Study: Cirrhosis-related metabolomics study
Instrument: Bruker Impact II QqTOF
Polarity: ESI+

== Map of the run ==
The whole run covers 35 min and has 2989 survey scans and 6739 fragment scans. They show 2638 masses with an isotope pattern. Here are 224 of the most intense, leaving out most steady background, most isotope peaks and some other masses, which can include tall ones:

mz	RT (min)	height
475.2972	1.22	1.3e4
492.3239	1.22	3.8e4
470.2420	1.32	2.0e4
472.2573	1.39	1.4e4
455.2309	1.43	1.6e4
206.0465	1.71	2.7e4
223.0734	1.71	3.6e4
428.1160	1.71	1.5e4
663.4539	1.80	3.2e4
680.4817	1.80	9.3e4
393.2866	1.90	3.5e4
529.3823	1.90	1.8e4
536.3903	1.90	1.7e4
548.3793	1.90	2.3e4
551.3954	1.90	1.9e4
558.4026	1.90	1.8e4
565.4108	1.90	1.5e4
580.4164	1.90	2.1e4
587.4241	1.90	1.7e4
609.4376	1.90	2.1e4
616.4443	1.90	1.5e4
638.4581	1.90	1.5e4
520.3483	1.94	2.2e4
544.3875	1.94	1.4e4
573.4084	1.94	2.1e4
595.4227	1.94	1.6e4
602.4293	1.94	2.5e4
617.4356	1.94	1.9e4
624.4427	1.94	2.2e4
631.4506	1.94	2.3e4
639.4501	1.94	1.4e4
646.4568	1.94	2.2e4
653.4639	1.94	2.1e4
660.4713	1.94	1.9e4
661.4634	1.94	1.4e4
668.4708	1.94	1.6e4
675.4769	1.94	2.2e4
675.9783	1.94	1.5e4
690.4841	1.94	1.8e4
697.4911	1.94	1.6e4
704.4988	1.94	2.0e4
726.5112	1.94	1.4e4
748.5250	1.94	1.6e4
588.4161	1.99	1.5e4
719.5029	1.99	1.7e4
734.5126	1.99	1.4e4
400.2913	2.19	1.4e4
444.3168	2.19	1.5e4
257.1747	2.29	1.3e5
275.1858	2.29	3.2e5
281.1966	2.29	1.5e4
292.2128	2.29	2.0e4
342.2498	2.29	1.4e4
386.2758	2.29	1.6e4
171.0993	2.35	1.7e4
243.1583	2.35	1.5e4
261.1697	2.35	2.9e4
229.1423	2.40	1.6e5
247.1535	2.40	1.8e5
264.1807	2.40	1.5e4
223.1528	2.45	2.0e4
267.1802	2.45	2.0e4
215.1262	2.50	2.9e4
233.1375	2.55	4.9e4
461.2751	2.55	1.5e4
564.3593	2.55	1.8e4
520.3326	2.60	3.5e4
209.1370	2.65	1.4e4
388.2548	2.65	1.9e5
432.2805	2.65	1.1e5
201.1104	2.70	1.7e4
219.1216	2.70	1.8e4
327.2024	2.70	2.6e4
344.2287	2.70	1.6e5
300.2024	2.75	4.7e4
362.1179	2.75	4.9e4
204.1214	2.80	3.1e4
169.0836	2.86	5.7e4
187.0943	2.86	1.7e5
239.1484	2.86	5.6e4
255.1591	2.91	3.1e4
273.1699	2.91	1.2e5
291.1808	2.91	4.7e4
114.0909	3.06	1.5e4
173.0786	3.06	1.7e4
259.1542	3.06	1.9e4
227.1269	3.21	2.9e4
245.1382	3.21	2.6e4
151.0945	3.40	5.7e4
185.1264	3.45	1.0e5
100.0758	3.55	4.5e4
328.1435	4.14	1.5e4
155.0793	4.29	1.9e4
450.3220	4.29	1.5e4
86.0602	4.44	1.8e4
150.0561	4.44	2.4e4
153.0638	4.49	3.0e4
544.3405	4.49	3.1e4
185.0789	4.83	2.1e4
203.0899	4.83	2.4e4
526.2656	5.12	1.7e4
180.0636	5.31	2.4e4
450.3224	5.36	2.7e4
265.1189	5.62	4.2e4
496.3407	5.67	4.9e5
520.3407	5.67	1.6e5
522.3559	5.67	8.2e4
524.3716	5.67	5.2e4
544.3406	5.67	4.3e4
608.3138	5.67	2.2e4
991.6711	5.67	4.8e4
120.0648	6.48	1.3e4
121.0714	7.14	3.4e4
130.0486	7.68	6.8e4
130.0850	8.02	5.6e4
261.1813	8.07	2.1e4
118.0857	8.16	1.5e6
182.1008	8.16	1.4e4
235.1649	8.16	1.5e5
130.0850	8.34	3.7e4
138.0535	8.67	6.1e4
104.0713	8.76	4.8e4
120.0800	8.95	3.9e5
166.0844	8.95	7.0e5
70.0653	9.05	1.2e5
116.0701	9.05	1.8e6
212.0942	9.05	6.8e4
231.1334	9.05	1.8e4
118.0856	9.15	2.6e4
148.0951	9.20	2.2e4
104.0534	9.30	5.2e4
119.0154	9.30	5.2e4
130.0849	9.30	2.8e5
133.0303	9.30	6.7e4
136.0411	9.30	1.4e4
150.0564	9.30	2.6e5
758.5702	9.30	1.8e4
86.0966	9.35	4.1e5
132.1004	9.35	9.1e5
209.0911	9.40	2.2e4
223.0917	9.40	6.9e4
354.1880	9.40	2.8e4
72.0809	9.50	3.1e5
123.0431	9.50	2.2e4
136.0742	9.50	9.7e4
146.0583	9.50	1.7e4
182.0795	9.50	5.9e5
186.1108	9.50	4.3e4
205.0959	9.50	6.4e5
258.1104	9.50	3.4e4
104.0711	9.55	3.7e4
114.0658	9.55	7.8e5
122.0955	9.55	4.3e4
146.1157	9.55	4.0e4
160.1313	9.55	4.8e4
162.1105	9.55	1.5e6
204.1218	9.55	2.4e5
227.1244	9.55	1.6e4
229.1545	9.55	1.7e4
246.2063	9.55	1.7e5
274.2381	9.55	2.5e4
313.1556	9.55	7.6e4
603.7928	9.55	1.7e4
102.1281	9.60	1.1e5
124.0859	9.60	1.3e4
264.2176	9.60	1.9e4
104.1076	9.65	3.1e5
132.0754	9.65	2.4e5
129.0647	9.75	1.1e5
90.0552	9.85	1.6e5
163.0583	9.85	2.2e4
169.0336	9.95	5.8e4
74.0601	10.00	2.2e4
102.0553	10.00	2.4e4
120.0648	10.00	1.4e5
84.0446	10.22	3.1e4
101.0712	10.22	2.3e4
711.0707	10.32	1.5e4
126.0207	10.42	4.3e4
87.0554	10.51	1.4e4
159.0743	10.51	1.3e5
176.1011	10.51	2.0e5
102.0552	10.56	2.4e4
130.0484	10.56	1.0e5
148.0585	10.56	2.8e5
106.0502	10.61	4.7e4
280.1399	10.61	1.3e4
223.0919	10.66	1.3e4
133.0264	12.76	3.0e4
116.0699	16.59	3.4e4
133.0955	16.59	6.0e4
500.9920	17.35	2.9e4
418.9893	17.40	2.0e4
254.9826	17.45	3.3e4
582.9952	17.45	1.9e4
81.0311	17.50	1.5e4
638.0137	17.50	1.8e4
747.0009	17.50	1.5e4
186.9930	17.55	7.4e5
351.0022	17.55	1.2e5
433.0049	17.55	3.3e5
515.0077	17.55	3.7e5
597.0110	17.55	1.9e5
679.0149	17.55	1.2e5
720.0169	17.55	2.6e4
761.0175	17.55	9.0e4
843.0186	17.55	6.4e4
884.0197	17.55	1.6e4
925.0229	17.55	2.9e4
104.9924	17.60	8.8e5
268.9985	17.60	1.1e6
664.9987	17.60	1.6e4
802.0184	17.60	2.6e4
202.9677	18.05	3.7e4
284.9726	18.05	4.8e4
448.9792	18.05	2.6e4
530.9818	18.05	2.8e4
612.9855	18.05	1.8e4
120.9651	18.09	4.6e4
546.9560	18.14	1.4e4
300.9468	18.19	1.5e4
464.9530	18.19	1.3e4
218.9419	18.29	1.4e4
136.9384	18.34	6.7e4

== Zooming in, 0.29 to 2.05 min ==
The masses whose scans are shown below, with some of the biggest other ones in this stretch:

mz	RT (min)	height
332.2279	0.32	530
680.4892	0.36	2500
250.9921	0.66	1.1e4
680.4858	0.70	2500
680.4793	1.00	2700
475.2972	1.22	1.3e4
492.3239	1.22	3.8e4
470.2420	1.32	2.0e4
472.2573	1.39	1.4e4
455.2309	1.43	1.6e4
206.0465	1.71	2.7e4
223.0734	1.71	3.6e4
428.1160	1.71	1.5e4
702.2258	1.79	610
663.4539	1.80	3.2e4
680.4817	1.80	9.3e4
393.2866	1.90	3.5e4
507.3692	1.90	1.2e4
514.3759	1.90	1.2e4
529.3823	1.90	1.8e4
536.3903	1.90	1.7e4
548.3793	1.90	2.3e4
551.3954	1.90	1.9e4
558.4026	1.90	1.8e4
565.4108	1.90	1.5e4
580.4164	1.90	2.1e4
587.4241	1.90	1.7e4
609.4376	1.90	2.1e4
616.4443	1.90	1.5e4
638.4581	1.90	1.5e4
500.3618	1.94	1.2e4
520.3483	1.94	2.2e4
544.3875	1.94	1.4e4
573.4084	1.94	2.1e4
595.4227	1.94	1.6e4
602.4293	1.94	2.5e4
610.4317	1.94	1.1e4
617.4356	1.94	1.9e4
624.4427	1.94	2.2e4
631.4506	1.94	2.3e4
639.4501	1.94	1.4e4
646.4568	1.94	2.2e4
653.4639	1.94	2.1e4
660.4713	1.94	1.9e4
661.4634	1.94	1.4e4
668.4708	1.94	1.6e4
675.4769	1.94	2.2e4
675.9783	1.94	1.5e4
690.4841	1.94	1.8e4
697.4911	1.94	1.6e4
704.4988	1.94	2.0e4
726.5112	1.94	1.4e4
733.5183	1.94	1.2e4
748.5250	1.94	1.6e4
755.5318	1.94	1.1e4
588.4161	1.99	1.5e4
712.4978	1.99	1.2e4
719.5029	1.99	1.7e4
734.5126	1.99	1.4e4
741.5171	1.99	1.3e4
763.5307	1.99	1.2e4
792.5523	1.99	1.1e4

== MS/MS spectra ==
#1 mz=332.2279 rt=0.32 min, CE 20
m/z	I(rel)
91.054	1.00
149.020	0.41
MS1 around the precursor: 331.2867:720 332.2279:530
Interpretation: Tentative composition C21H31O3+. The selected precursor is its M+1 isotope peak.

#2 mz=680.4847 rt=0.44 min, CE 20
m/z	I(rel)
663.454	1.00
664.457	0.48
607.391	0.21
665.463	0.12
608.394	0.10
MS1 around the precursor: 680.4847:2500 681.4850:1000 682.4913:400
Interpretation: [M+NH4]+ of C42H63O4P; a weak lead is Tris(2,4-di-tert-butylphenyl)phosphate, CC(C)(C)c1ccc(OP(=O)(Oc2ccc(C(C)(C)C)cc2C(C)(C)C)Oc2ccc(C(C)(C)C)cc2C(C)(C)C)c(C(C)(C)C)c1 or something close to it.
Peak formulas, by exact mass: 607.391 C38H56O4P+; 663.454 C42H64O4P+
Possible structures for C42H63O4P [M+NH4]+ (probability): Tris(2,4-di-tert-butylphenyl)phosphate, CC(C)(C)c1ccc(OP(=O)(Oc2ccc(C(C)(C)C)cc2C(C)(C)C)Oc2ccc(C(C)(C)C)cc2C(C)(C)C)c(C(C)(C)C)c1 (33%); other (67%)

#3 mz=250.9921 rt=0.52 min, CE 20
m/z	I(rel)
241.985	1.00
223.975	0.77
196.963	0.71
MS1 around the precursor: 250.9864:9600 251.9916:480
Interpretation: Reads as inorganic or metal-containing ion. A better scan would help confirm this.

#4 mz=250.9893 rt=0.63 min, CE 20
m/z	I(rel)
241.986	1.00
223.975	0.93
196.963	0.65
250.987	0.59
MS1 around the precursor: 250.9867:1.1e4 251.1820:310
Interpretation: Reads as inorganic or metal-containing ion.

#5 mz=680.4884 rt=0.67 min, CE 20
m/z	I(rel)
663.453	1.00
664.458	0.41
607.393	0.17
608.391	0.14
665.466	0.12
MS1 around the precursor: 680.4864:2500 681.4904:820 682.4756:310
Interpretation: [M+NH4]+ of C42H63O4P; a weak lead is Tris(2,4-di-tert-butylphenyl)phosphate, CC(C)(C)c1ccc(OP(=O)(Oc2ccc(C(C)(C)C)cc2C(C)(C)C)Oc2ccc(C(C)(C)C)cc2C(C)(C)C)c(C(C)(C)C)c1 or something close to it.
Peak formulas, by exact mass: 607.393 C38H56O4P+; 608.391 C37H55NO4P+; 663.453 C42H64O4P+
Possible structures for C42H63O4P [M+NH4]+ (probability): Tris(2,4-di-tert-butylphenyl)phosphate, CC(C)(C)c1ccc(OP(=O)(Oc2ccc(C(C)(C)C)cc2C(C)(C)C)Oc2ccc(C(C)(C)C)cc2C(C)(C)C)c(C(C)(C)C)c1 (33%); other (67%)

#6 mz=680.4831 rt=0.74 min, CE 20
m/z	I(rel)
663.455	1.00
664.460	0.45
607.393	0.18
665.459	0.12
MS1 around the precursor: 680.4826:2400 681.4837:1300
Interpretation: [M+NH4]+ of C42H63O4P; a weak lead is Tris(2,4-di-tert-butylphenyl)phosphate, CC(C)(C)c1ccc(OP(=O)(Oc2ccc(C(C)(C)C)cc2C(C)(C)C)Oc2ccc(C(C)(C)C)cc2C(C)(C)C)c(C(C)(C)C)c1 or something close to it.
Peak formulas, by exact mass: 607.393 C38H56O4P+; 663.455 C42H64O4P+
Possible structures for C42H63O4P [M+NH4]+ (probability): Tris(2,4-di-tert-butylphenyl)phosphate, CC(C)(C)c1ccc(OP(=O)(Oc2ccc(C(C)(C)C)cc2C(C)(C)C)Oc2ccc(C(C)(C)C)cc2C(C)(C)C)c(C(C)(C)C)c1 (33%); other (67%)

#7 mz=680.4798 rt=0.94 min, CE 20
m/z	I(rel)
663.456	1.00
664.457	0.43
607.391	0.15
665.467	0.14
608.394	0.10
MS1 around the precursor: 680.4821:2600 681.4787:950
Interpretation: [M+NH4]+ of C42H63O4P; a weak lead is Tris(2,4-di-tert-butylphenyl)phosphate, CC(C)(C)c1ccc(OP(=O)(Oc2ccc(C(C)(C)C)cc2C(C)(C)C)Oc2ccc(C(C)(C)C)cc2C(C)(C)C)c(C(C)(C)C)c1 or something close to it.
Peak formulas, by exact mass: 607.391 C38H56O4P+; 663.456 C42H64O4P+
Possible structures for C42H63O4P [M+NH4]+ (probability): Tris(2,4-di-tert-butylphenyl)phosphate, CC(C)(C)c1ccc(OP(=O)(Oc2ccc(C(C)(C)C)cc2C(C)(C)C)Oc2ccc(C(C)(C)C)cc2C(C)(C)C)c(C(C)(C)C)c1 (33%); other (67%)

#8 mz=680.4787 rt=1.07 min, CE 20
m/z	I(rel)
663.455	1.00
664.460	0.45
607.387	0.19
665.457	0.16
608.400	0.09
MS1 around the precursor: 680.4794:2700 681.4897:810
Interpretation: [M+NH4]+ of C42H63O4P; a weak lead is Tris(2,4-di-tert-butylphenyl)phosphate, CC(C)(C)c1ccc(OP(=O)(Oc2ccc(C(C)(C)C)cc2C(C)(C)C)Oc2ccc(C(C)(C)C)cc2C(C)(C)C)c(C(C)(C)C)c1 or something close to it. This spectrum alone may not be enough to confirm it.
Peak formulas, by exact mass: 607.387 C38H56O4P+; 663.455 C42H64O4P+
Possible structures for C42H63O4P [M+NH4]+ (probability): Tris(2,4-di-tert-butylphenyl)phosphate, CC(C)(C)c1ccc(OP(=O)(Oc2ccc(C(C)(C)C)cc2C(C)(C)C)Oc2ccc(C(C)(C)C)cc2C(C)(C)C)c(C(C)(C)C)c1 (34%); other (66%)

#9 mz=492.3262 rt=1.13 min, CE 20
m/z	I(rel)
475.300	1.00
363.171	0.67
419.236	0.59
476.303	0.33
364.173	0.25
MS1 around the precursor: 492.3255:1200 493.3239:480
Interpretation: Tentative composition C28H47NO4P+.
Peak formulas, by exact mass: 363.171 C20H28O4P+; 419.236 C24H36O4P+; 475.300 C28H44O4P+
Possible structures for C28H43O4P [M+NH4]+ (probability): bis(2,4-ditert-butylphenyl) hydrogen phosphate, CC(C)(C)c1ccc(OP(=O)(O)Oc2ccc(C(C)(C)C)cc2C(C)(C)C)c(C(C)(C)C)c1 (46%); other (54%)

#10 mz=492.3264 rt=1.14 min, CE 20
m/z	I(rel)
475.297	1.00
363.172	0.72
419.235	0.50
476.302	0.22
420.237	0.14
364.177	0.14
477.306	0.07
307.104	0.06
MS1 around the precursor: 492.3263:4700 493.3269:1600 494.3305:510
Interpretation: C28H47NO4P+; most likely C28H43O4P as [M+NH4]+. No structure assigned. This ion alone may not settle the call.
Peak formulas, by exact mass: 363.172 C20H28O4P+; 419.235 C24H36O4P+; 475.297 C28H44O4P+

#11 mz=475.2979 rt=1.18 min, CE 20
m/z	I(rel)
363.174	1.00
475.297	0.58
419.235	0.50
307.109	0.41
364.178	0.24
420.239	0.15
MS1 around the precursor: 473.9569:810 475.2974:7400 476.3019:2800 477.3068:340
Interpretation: Elutes with scan 10, and the two masses fit one molecule, C28H43O4P, as [M+NH4]+ there and [M+H]+ here. Tentatively bis(2,4-ditert-butylphenyl) hydrogen phosphate, CC(C)(C)c1ccc(OP(=O)(O)Oc2ccc(C(C)(C)C)cc2C(C)(C)C)c(C(C)(C)C)c1 (C28H43O4P, [M+H]+). Class: Organic phosphoric acids and derivatives.
Peak formulas, by exact mass: 307.109 C16H20O4P+; 363.174 C20H28O4P+; 419.235 C24H36O4P+; 475.297 precursor
Possible structures for C28H43O4P [M+H]+ (probability): bis(2,4-ditert-butylphenyl) hydrogen phosphate, CC(C)(C)c1ccc(OP(=O)(O)Oc2ccc(C(C)(C)C)cc2C(C)(C)C)c(C(C)(C)C)c1 (56%); other (44%)

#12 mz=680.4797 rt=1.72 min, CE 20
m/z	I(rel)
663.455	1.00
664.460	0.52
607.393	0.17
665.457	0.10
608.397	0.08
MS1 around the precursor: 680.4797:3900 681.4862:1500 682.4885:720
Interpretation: [M+NH4]+ of C42H63O4P; a weak lead is Tris(2,4-di-tert-butylphenyl)phosphate, CC(C)(C)c1ccc(OP(=O)(Oc2ccc(C(C)(C)C)cc2C(C)(C)C)Oc2ccc(C(C)(C)C)cc2C(C)(C)C)c(C(C)(C)C)c1 or something close to it.
Peak formulas, by exact mass: 607.393 C38H56O4P+; 663.455 C42H64O4P+
Possible structures for C42H63O4P [M+NH4]+ (probability): Tris(2,4-di-tert-butylphenyl)phosphate, CC(C)(C)c1ccc(OP(=O)(Oc2ccc(C(C)(C)C)cc2C(C)(C)C)Oc2ccc(C(C)(C)C)cc2C(C)(C)C)c(C(C)(C)C)c1 (33%); other (67%)

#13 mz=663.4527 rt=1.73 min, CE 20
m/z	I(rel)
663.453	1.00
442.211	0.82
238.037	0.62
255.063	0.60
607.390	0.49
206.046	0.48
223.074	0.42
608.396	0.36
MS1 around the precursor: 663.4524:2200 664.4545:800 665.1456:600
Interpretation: Elutes with scan 12, and the two masses fit one molecule, C42H63O4P, as [M+NH4]+ there and [M+H]+ here. That would make the ion C42H64O4P+.
Peak formulas, by exact mass: 607.390 C38H56O4P+; 663.453 precursor

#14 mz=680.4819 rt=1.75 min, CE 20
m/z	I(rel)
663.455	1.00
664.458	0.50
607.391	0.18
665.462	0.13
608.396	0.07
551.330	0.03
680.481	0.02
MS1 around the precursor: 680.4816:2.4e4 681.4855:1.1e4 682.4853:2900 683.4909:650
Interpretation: [M+NH4]+ of C42H63O4P; a weak lead is Tris(2,4-di-tert-butylphenyl)phosphate, CC(C)(C)c1ccc(OP(=O)(Oc2ccc(C(C)(C)C)cc2C(C)(C)C)Oc2ccc(C(C)(C)C)cc2C(C)(C)C)c(C(C)(C)C)c1 or something close to it.
Peak formulas, by exact mass: 607.391 C38H56O4P+; 663.455 C42H64O4P+; 680.481 precursor
Possible structures for C42H63O4P [M+NH4]+ (probability): Tris(2,4-di-tert-butylphenyl)phosphate, CC(C)(C)c1ccc(OP(=O)(Oc2ccc(C(C)(C)C)cc2C(C)(C)C)Oc2ccc(C(C)(C)C)cc2C(C)(C)C)c(C(C)(C)C)c1 (33%); other (67%)

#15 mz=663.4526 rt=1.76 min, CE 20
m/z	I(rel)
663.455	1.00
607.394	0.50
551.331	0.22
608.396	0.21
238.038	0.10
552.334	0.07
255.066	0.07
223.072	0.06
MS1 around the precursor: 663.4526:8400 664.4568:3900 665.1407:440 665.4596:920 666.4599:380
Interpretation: Comes out with scan 12, and together they fit one molecule, C42H63O4P, as [M+NH4]+ there and [M+H]+ here. Likely Tris(2,4-di-tert-butylphenyl)phosphate, CC(C)(C)c1ccc(OP(=O)(Oc2ccc(C(C)(C)C)cc2C(C)(C)C)Oc2ccc(C(C)(C)C)cc2C(C)(C)C)c(C(C)(C)C)c1 (C42H63O4P, [M+H]+). Class: Organic phosphoric acids and derivatives.
Peak formulas, by exact mass: 551.331 C34H48O4P+; 607.394 C38H56O4P+; 663.455 precursor
Possible structures for C42H63O4P [M+H]+ (probability): Tris(2,4-di-tert-butylphenyl)phosphate, CC(C)(C)c1ccc(OP(=O)(Oc2ccc(C(C)(C)C)cc2C(C)(C)C)Oc2ccc(C(C)(C)C)cc2C(C)(C)C)c(C(C)(C)C)c1 (85%); other (15%)

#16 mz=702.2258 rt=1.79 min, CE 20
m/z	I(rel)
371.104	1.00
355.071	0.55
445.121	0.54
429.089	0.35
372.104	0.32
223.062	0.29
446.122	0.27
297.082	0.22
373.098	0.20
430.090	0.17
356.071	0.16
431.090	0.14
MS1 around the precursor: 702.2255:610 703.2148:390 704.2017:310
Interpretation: Reads as siloxane background ion.

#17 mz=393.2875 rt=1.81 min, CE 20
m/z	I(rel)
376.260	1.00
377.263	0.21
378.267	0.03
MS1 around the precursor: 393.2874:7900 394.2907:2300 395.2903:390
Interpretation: Tentatively CC(C)(C)C(=O)Nc1cc(NC(=O)C(C)(C)C)cc(NC(=O)C(C)(C)C)c1 (C21H33N3O3, [M+NH4]+). A better scan would help confirm this.
Peak formulas, by exact mass: 376.260 C21H34N3O3+
Possible structures for C21H33N3O3 [M+NH4]+ (probability): CC(C)(C)C(=O)Nc1cc(NC(=O)C(C)(C)C)cc(NC(=O)C(C)(C)C)c1 (61%); N-[3,5-bis(2-methylbutanoylamino)phenyl]-2-methylbutanamide, CCC(C)C(=O)Nc1cc(NC(=O)C(C)CC)cc(NC(=O)C(C)CC)c1 (4%); other (35%)

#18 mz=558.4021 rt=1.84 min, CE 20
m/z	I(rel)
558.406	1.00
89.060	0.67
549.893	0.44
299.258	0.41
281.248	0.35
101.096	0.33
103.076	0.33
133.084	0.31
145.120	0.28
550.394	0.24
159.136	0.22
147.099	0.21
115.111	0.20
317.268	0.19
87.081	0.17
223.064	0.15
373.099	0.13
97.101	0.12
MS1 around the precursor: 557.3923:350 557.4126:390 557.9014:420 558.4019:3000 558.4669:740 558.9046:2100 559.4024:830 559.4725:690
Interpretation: Reads as multiply charged ion. This ion alone may not settle the call. The spectrum may be mixed.

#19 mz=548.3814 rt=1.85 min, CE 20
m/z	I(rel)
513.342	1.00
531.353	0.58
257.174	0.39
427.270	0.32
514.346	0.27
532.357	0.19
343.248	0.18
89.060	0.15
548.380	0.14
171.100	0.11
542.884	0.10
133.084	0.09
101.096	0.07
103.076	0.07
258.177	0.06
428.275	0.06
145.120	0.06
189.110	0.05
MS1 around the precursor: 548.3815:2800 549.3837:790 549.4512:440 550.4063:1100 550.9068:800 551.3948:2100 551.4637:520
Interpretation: Tentative composition C28H54NO9+.
Peak formulas, by exact mass: 89.060 C4H9O2+; 101.096 C6H13O+; 103.076 C5H11O2+; 133.084 C6H13O3+; 145.120 C8H17O2+; 171.100 C9H15O3+; 189.110 C9H17O4+; 257.174 C14H25O4+; 343.248 C19H35O5+; 513.342 C28H49O8+; 531.353 C28H51O9+; 548.380 precursor

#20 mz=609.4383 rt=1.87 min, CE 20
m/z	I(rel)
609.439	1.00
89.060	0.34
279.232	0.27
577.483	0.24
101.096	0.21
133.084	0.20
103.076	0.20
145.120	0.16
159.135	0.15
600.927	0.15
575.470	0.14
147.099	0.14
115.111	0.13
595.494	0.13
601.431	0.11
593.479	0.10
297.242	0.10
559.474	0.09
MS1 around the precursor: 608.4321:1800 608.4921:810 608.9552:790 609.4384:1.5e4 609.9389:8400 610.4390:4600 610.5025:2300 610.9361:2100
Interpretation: Reads as multiply charged ion. This ion alone may not settle the call.

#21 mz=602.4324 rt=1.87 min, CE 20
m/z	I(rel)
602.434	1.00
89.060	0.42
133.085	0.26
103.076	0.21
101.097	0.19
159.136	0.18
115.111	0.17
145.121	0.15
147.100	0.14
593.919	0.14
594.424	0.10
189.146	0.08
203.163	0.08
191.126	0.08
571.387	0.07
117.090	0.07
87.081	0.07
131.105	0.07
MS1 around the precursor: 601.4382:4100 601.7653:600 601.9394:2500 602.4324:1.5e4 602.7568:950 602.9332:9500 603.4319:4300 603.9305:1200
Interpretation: Reads as multiply charged ion. This ion alone may not settle the call.

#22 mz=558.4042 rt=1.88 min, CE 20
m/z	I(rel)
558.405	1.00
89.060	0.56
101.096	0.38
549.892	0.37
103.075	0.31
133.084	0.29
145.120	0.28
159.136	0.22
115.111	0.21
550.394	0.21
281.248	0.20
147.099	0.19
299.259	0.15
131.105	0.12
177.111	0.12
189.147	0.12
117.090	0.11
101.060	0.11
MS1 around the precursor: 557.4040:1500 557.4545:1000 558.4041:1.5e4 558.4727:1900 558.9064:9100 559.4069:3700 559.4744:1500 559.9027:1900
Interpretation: Reads as multiply charged ion. This ion alone may not settle the call.

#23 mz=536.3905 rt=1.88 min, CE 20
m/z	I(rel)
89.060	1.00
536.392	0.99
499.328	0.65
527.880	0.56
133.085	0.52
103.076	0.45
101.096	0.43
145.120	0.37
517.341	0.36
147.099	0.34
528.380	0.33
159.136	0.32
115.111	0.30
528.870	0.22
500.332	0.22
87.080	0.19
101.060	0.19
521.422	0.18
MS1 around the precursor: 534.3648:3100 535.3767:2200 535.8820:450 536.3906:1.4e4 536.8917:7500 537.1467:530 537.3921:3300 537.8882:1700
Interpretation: Reads as multiply charged ion. This ion alone may not settle the call.

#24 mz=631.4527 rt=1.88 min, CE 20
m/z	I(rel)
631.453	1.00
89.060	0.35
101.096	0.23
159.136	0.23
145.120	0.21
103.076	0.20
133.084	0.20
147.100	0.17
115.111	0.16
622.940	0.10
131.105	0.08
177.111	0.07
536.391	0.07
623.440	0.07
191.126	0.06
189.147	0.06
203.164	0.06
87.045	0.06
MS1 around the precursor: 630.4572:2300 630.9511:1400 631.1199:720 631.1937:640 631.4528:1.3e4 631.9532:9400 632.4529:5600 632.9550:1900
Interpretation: Reads as multiply charged ion. This ion alone may not settle the call.

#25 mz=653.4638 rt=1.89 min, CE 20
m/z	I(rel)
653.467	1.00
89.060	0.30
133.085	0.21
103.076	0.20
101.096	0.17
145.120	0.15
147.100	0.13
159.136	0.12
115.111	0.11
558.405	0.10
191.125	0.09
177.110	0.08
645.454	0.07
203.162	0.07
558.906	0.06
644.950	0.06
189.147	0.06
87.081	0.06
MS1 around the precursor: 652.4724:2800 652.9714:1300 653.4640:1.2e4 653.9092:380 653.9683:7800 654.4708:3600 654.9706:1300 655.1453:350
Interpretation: Reads as multiply charged ion. This ion alone may not settle the call.

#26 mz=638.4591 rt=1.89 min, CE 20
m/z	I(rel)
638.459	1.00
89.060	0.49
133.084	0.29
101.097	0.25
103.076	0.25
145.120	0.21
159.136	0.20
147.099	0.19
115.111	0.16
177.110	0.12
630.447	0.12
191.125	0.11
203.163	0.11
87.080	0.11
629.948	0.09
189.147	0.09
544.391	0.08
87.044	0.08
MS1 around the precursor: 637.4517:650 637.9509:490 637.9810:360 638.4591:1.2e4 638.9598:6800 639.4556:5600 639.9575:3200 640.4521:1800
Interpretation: Reads as multiply charged ion. This ion alone may not settle the call.

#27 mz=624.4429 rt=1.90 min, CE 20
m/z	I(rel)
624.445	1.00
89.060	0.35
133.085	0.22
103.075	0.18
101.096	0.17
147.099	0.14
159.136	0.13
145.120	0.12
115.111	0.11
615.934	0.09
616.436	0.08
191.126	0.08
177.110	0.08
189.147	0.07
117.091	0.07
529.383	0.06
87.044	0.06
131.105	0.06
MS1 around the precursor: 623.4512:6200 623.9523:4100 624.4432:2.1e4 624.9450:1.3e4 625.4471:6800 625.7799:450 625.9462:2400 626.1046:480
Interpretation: Reads as multiply charged ion. This ion alone may not settle the call.

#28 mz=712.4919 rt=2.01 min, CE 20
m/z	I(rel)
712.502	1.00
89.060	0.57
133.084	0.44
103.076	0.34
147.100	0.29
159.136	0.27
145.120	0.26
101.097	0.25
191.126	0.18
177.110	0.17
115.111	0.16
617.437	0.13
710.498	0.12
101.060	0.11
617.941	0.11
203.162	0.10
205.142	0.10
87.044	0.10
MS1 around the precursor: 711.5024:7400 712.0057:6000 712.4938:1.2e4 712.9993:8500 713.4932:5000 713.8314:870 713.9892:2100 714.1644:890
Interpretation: Reads as multiply charged ion. This ion alone may not settle the call. The spectrum may be mixed.

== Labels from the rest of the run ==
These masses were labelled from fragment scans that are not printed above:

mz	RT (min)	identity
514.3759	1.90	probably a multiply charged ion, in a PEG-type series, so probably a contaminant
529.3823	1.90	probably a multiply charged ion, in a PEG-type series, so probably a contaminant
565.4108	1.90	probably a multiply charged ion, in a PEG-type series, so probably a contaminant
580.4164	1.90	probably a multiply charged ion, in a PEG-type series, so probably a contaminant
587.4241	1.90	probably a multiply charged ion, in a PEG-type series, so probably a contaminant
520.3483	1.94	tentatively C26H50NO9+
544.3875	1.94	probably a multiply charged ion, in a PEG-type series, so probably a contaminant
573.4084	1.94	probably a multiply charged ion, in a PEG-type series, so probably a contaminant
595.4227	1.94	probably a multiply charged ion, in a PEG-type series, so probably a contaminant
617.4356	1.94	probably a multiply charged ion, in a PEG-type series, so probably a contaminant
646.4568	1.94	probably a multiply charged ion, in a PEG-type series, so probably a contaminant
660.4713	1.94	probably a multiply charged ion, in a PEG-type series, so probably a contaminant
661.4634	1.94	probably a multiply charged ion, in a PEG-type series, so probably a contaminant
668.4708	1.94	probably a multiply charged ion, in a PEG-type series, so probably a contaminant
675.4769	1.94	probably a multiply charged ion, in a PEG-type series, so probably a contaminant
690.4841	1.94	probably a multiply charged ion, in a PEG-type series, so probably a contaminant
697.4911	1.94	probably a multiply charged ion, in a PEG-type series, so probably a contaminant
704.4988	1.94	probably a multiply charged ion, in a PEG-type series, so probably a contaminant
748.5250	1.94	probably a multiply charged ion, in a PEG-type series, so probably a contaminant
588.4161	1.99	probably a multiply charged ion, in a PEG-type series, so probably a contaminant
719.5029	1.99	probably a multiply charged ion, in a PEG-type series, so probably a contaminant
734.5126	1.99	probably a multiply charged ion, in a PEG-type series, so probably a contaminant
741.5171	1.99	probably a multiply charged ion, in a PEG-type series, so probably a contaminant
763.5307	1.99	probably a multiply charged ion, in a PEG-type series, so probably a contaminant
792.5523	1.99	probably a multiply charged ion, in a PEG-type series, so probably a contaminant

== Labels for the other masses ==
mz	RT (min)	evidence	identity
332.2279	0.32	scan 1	perhaps an isotope peak of C21H31O3+
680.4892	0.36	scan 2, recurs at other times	tentatively Tris(2,4-di-tert-butylphenyl)phosphate or an isomer, C42H63O4P [M+NH4]+, usually a lab contaminant (perhaps background, or a peak's tail)
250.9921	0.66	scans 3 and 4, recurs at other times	probably an inorganic or metal-containing ion (perhaps background, or a peak's tail)
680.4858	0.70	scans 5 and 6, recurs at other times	tentatively Tris(2,4-di-tert-butylphenyl)phosphate or an isomer, C42H63O4P [M+NH4]+, usually a lab contaminant (perhaps background, or a peak's tail)
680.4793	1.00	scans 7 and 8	tentatively Tris(2,4-di-tert-butylphenyl)phosphate or an isomer, C42H63O4P [M+NH4]+, usually a lab contaminant
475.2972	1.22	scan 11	tentatively bis(2,4-ditert-butylphenyl) hydrogen phosphate, C28H43O4P [M+H]+, usually a lab contaminant
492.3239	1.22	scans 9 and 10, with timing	probably [M+NH4]+ of the molecule that gives 475.2972 (C28H43O4P), usually a lab contaminant
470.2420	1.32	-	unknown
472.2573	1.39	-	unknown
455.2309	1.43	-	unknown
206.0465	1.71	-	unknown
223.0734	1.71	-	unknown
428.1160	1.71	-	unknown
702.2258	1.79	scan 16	probably a siloxane background ion
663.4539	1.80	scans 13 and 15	likely Tris(2,4-di-tert-butylphenyl)phosphate, C42H63O4P [M+H]+, usually a lab contaminant
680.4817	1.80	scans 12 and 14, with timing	probably [M+NH4]+ of the molecule that gives 663.4539 (likely Tris(2,4-di-tert-butylphenyl)phosphate), usually a lab contaminant
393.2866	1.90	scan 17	tentatively CC(C)(C)C(=O)Nc1cc(NC(=O)C(C)(C)C)cc(NC(=O)C(C)(C)C)c1, C21H33N3O3 [M+NH4]+, usually a lab contaminant
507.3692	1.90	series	likely an ethoxylated polymer, one of a series with steps of C2H4O
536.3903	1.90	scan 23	probably a multiply charged ion, in a PEG-type series, so probably a contaminant
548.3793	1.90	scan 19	tentatively C28H54NO9+
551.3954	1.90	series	likely an ethoxylated polymer, one of a series with steps of C2H4O
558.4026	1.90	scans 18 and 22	probably a multiply charged ion, in a PEG-type series, so probably a contaminant
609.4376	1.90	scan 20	probably a multiply charged ion, in a PEG-type series, so probably a contaminant
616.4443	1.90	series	likely an ethoxylated polymer, one of a series with steps of C2H4O
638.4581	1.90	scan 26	probably a multiply charged ion, in a PEG-type series, so probably a contaminant
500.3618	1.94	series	likely an ethoxylated polymer, one of a series with steps of C2H4O
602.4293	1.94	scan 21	probably a multiply charged ion, in a PEG-type series, so probably a contaminant
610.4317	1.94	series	likely an ethoxylated polymer, one of a series with steps of C2H4O
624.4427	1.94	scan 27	probably a multiply charged ion, in a PEG-type series, so probably a contaminant
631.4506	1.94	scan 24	probably a multiply charged ion, in a PEG-type series, so probably a contaminant
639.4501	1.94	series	likely an ethoxylated polymer, one of a series with steps of C2H4O
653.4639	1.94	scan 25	probably a multiply charged ion, in a PEG-type series, so probably a contaminant
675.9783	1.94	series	likely an ethoxylated polymer, one of a series with steps of C2H4O
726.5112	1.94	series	likely an ethoxylated polymer, one of a series with steps of C2H4O
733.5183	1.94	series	likely an ethoxylated polymer, one of a series with steps of C2H4O
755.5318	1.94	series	likely an ethoxylated polymer, one of a series with steps of C2H4O
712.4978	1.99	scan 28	probably a multiply charged ion, in a PEG-type series, so probably a contaminant

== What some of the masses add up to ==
- At 1.22 min, 2 masses probably come from one molecule, tentatively bis(2,4-ditert-butylphenyl) hydrogen phosphate (C28H43O4P), usually a lab contaminant: 475.2972 [M+H]+ and 492.3239 [M+NH4]+.
- At 1.80 min, 2 masses probably come from one molecule, likely Tris(2,4-di-tert-butylphenyl)phosphate (C42H63O4P), usually a lab contaminant: 663.4539 [M+H]+ and 680.4817 [M+NH4]+.